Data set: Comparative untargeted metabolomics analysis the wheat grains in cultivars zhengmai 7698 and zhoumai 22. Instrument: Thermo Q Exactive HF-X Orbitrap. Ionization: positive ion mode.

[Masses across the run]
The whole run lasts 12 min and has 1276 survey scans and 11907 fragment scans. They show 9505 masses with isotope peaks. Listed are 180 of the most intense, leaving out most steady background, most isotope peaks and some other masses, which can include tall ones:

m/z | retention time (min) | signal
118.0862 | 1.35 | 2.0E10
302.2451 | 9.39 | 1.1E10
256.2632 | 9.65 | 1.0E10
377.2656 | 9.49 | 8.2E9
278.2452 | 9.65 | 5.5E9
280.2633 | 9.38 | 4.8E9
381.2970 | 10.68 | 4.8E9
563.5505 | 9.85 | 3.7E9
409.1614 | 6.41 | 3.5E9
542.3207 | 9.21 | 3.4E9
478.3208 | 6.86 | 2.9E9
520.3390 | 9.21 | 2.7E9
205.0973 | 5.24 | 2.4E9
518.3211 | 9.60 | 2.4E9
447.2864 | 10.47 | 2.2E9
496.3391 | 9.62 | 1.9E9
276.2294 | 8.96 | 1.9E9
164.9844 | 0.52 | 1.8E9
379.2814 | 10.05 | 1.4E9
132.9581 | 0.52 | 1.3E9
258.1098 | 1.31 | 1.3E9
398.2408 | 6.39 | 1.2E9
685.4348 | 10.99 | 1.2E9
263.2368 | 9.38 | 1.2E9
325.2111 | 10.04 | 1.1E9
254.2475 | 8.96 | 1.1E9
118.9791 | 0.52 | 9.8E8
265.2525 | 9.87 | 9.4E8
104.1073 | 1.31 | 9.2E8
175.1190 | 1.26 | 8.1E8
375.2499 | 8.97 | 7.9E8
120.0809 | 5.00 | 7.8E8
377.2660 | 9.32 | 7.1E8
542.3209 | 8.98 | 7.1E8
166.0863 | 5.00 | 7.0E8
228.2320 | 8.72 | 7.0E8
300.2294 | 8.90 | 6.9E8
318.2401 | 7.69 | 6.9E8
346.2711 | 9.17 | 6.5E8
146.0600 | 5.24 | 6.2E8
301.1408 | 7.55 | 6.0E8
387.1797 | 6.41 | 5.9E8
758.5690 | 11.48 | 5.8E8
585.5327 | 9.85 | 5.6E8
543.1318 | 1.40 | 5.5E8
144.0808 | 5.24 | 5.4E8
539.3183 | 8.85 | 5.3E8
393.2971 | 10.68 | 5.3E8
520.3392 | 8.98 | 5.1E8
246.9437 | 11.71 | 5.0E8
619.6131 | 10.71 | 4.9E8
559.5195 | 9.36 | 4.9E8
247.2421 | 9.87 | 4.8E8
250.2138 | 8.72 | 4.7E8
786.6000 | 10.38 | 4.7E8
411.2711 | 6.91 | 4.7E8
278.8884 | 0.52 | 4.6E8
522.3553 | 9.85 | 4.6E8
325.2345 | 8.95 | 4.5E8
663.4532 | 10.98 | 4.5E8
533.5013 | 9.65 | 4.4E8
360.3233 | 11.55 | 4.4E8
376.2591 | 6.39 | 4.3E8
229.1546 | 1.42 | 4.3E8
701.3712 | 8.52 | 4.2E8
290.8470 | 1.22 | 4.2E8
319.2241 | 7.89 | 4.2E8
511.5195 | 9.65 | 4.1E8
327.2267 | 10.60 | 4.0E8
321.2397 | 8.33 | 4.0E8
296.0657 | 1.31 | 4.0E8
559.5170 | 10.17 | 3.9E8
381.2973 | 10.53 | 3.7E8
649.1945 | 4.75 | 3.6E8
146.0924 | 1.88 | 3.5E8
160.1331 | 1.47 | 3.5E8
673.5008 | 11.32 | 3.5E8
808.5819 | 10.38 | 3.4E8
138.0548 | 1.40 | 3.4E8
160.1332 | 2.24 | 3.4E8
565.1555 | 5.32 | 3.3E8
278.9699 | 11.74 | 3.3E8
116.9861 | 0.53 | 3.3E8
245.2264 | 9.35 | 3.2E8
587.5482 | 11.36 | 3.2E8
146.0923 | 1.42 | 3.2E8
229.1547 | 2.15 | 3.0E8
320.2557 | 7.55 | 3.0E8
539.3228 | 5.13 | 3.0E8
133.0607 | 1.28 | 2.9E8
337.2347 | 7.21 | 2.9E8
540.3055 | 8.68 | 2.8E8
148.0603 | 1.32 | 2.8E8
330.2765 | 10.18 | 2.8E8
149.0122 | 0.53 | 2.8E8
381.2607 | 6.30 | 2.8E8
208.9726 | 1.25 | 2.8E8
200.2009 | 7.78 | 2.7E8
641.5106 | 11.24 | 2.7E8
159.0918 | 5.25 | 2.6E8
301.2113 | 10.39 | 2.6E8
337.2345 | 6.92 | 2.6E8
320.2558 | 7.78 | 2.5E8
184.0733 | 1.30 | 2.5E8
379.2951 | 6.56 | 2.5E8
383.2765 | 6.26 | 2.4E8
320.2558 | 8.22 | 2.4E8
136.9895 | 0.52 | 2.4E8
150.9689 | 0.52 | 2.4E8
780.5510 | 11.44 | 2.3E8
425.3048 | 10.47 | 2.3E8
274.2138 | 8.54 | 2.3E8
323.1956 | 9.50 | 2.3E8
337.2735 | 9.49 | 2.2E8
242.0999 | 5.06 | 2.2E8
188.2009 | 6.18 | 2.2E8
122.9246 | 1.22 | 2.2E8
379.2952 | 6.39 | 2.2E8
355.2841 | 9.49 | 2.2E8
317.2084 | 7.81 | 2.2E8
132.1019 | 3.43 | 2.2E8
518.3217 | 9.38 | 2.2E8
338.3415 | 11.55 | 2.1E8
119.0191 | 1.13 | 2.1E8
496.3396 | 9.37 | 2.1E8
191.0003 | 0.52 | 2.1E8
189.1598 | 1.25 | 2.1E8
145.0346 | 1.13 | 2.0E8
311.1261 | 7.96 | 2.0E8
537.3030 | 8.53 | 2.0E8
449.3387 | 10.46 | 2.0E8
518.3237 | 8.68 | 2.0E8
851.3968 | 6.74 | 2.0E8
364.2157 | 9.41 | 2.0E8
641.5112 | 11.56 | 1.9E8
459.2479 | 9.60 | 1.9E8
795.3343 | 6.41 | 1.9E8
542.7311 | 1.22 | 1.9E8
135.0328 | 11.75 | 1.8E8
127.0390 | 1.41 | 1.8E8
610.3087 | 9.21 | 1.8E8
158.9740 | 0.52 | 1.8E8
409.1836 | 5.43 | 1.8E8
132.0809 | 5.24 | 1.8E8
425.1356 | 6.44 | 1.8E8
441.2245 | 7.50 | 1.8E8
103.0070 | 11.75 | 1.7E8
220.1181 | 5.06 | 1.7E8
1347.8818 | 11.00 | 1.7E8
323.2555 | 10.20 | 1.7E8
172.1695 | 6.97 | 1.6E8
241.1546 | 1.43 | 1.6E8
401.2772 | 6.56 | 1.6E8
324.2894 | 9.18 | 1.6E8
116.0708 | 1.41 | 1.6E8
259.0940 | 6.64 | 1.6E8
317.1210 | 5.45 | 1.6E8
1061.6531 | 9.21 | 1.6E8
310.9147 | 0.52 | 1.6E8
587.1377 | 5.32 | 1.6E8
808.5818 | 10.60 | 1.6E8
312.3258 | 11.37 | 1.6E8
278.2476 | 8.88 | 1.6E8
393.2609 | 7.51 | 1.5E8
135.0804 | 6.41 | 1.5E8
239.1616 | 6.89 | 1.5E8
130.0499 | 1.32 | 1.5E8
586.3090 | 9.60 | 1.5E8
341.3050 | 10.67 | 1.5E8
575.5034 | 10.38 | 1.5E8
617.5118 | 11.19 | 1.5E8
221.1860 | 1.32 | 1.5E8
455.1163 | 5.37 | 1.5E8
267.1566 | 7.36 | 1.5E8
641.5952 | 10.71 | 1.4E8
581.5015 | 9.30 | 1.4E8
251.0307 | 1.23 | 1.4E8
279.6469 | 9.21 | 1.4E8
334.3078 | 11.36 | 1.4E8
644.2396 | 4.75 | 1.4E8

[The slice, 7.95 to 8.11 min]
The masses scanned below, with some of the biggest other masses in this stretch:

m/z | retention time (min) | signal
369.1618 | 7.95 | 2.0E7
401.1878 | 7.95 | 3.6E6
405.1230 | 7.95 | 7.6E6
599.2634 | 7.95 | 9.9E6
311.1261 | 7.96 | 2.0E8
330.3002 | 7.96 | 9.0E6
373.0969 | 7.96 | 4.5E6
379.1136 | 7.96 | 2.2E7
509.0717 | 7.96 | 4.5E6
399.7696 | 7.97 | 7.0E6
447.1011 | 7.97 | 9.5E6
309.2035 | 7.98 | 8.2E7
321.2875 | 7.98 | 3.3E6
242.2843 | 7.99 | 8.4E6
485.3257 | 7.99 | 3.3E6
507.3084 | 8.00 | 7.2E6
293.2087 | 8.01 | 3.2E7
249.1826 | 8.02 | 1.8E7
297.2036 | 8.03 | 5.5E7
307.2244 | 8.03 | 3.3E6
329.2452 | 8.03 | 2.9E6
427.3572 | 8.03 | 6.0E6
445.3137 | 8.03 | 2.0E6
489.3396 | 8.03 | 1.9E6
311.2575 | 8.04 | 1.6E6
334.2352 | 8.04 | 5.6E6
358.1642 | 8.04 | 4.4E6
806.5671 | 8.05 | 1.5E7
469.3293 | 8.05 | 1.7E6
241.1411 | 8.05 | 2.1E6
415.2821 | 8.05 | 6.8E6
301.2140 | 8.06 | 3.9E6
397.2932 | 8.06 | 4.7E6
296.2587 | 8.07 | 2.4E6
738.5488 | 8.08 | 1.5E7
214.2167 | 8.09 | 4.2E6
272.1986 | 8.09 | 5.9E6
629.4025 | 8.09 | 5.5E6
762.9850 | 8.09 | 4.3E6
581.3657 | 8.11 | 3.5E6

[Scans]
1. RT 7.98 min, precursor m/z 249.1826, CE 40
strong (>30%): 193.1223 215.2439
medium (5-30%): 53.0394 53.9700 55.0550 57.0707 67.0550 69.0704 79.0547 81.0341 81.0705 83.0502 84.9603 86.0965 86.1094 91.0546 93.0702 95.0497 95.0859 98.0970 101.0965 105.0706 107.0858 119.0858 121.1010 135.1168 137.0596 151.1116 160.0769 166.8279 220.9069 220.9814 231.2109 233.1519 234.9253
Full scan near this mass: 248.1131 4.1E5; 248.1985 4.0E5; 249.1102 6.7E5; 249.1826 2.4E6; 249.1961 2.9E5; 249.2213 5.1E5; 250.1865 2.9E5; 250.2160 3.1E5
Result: Fragments with one fitting formula: 95.0859 C7H11+, 81.0705 C6H9+, 69.0704 C5H9+, 67.0550 C5H7+, 57.0707 C4H9+.

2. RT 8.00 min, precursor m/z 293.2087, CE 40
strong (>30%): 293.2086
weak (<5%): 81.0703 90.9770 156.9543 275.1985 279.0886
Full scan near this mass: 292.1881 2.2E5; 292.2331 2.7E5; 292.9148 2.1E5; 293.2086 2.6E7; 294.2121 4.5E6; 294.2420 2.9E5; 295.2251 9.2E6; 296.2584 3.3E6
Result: Mass differences fit H2O to 275.1985. Best ion formula, uncertain: C16H30NaO3+. Another ion of the same compound would help confirm this.

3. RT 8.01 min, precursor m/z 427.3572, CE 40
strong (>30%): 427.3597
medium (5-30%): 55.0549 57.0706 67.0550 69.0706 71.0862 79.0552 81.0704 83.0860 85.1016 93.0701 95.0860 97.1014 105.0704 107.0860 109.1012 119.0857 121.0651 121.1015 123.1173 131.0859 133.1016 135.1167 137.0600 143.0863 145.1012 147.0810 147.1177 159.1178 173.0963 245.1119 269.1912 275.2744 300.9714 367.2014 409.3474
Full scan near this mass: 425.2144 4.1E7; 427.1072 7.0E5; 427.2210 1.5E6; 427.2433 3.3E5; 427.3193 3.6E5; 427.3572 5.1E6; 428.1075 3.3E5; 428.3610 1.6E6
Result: Fragments: 83.0860 C6H11+, 69.0706 C5H9+. Likely formula C29H46O2 ([M+H]+, ion C29H47O2+). Class: Steroids and steroid derivatives.
Ranked candidates for C29H46O2 [M+H]+:
6-Hydroxystigmasta-4,22-dien-3-one, CCC(C=CC(C)C1CCC2C3CC(O)C4=CC(=O)CCC4(C)C3CCC12C)C(C)C 0.10
7-Oxostigmasterol, CCC(C=CC(C)C1CCC2C3C(=O)C=C4CC(O)CCC4(C)C3CCC12C)C(C)C 0.10
CCC(C=CC(C)C1CCC2C3CC(=O)C4CC5OC5CC4(C)C3CCC12C)C(C)C 0.07
CCC(C=CC(C)C1CCC2C3CC=C4CC(O)CC(=O)C4(C)C3CCC12C)C(C)C 0.04
other 0.69

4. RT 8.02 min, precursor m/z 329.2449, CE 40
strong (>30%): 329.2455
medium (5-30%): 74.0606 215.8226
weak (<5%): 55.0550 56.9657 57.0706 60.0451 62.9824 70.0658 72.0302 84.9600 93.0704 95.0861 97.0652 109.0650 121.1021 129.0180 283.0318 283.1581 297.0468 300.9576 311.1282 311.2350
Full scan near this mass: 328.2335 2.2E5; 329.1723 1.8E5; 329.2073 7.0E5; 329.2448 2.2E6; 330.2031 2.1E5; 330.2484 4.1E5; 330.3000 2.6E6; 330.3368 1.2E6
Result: Ion formula C20H34NaO2+; adduct and structure open. Another ion of the same compound would help confirm this.

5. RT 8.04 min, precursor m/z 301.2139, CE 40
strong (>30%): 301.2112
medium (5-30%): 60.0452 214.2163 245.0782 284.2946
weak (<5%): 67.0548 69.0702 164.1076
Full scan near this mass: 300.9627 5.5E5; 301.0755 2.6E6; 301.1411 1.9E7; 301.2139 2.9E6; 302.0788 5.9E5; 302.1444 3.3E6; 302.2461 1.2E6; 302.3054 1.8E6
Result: Ion formula C18H30NaO2+; adduct and structure open. Another ion of the same compound would help confirm this. The spectrum may be mixed.

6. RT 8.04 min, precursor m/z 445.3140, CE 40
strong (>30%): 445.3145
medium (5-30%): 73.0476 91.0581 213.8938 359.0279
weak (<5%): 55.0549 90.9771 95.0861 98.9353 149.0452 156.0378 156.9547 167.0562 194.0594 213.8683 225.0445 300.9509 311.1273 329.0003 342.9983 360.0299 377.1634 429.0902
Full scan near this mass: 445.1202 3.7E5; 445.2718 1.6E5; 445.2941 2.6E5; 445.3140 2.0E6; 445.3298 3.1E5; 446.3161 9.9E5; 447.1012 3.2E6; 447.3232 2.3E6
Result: Likely siloxane background ion. A better scan would help confirm this.

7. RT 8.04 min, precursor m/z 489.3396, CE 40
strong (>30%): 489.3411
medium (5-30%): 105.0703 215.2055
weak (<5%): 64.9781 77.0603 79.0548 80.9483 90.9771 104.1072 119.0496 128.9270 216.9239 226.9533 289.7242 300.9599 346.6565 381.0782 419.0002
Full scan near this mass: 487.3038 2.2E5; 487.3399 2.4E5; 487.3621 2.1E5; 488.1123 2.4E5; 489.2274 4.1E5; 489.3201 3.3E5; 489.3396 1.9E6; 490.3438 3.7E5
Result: Fragments with one fitting formula: 105.0703 C8H9+, 104.1072 C5H14NO+, 79.0548 C6H7+.

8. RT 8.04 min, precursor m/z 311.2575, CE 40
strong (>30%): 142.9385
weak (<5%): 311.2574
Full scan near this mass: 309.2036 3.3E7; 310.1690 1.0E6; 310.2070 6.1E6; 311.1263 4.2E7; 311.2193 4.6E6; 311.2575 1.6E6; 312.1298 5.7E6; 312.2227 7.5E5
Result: Ion formula C19H35O3+; adduct and structure open. A better scan would help confirm this. The spectrum may be mixed.

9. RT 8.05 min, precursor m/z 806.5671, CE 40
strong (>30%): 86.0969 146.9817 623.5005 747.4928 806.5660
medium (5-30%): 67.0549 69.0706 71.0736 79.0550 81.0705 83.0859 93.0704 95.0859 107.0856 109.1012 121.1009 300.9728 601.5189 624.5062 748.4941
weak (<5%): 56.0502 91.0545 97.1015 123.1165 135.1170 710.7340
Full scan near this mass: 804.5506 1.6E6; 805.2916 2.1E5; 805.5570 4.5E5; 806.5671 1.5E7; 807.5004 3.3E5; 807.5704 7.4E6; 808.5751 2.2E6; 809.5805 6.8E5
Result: Fragment formulas: 747.4928 C41H73NaO8P+, 146.9817 C2H5NaO4P+, 95.0859 C7H11+, 86.0969 C5H12N+, 81.0705 C6H9+, 67.0549 C5H7+. Best ion formula, uncertain: C44H82NNaO8P+. Class: Glycerophospholipids.

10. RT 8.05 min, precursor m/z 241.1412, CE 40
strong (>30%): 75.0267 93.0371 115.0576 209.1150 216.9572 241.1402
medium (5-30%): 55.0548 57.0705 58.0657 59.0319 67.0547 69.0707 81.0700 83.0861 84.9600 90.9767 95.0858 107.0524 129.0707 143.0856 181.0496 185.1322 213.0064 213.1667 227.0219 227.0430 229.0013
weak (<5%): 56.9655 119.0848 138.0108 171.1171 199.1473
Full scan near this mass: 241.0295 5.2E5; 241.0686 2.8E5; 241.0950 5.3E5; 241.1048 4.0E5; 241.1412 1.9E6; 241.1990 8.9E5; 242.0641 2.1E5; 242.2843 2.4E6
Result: Mass differences fit CH4O to 209.1150. Fragments with one fitting formula: 83.0861 C6H11+, 69.0707 C5H9+, 58.0657 C3H8N+, 57.0705 C4H9+, 55.0548 C4H7+. The spectrum may be mixed.

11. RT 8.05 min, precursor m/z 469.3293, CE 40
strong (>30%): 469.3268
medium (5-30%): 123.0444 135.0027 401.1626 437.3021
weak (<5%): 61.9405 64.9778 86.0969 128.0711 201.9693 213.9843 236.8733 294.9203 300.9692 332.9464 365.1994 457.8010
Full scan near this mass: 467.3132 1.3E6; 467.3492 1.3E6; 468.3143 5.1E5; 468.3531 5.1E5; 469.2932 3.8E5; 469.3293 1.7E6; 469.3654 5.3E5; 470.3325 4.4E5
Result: Fragments with one fitting formula: 128.0711 C6H10NO2+, 123.0444 C7H7O2+, 86.0969 C5H12N+.

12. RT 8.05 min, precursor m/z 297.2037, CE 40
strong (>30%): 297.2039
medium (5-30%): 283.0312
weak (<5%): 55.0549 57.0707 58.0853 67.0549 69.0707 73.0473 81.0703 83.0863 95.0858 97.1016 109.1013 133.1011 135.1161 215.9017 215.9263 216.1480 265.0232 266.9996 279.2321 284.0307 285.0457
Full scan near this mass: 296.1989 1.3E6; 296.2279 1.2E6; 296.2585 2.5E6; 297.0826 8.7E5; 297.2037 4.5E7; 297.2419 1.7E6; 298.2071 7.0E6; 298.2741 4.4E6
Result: Likely formula C15H30O4 ([M+Na]+, ion C15H30NaO4+).

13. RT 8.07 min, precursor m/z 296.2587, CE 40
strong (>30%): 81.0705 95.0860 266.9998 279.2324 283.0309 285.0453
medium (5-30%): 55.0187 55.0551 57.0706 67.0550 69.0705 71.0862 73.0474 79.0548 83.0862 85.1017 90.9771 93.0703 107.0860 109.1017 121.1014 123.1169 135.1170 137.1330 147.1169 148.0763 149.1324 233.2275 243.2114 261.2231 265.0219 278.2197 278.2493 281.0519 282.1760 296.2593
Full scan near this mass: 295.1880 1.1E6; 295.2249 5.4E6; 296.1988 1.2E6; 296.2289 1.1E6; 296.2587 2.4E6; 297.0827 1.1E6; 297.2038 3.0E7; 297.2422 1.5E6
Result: Mass differences fit NH3 to 279.2324. Best ion formula, uncertain: C18H34NO2+. A better scan would help confirm this. The spectrum may be mixed.

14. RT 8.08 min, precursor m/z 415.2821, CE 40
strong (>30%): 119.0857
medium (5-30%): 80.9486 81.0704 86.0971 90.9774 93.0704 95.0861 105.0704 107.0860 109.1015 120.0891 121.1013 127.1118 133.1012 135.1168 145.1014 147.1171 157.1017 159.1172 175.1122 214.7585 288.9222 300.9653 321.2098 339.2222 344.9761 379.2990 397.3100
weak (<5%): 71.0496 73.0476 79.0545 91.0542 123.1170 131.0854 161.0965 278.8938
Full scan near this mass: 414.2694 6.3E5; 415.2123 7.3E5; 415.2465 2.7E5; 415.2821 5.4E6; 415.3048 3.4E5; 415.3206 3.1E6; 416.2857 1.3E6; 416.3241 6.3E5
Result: Fragments with one fitting formula: 135.1168 C10H15+, 119.0857 C9H11+, 109.1015 C8H13+, 107.0860 C8H11+, 81.0704 C6H9+. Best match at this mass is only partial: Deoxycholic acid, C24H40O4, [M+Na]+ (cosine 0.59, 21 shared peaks).

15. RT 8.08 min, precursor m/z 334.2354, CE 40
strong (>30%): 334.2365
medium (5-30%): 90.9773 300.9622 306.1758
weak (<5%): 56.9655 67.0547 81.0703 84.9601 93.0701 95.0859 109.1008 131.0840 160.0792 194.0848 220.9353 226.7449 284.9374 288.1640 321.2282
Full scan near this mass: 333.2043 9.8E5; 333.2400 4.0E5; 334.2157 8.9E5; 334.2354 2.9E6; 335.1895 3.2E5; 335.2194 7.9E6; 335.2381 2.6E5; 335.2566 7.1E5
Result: Fragments with one fitting formula: 109.1008 C8H13+, 95.0859 C7H11+, 93.0701 C7H9+, 81.0703 C6H9+, 67.0547 C5H7+.

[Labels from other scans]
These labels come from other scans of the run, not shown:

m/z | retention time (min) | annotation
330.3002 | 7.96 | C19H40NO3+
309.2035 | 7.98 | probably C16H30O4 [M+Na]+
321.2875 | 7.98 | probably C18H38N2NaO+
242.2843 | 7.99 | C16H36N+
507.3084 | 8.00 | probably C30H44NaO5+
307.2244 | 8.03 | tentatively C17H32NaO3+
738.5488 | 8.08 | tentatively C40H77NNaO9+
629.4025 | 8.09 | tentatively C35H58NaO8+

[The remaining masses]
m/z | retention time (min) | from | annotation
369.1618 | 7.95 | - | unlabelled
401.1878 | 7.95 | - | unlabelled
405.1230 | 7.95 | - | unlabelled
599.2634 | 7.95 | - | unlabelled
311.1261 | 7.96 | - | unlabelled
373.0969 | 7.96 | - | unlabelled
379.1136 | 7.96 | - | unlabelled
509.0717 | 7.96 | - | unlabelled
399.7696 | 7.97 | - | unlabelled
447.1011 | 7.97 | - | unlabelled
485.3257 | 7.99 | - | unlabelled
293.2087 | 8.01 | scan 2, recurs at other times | tentatively C16H30NaO3+ (perhaps background, or a peak's tail)
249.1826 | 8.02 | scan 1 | unlabelled
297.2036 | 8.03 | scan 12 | probably C15H30O4 [M+Na]+
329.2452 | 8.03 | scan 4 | probably C20H34NaO2+
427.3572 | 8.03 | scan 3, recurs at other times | probably C29H46O2 [M+H]+ (perhaps background, or a peak's tail)
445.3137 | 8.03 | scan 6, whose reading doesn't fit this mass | unlabelled
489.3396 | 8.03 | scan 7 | unlabelled
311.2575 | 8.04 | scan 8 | probably C19H35O3+ (the spectrum may be mixed)
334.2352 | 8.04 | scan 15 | unlabelled
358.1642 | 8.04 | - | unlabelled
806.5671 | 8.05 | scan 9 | tentatively C44H82NNaO8P+
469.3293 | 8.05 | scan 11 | unlabelled
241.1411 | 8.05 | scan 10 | unlabelled
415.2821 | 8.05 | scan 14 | unlabelled
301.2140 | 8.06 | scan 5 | probably C18H30NaO2+ (the spectrum may be mixed)
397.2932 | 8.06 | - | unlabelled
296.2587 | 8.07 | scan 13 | tentatively C18H34NO2+ (the spectrum may be mixed)
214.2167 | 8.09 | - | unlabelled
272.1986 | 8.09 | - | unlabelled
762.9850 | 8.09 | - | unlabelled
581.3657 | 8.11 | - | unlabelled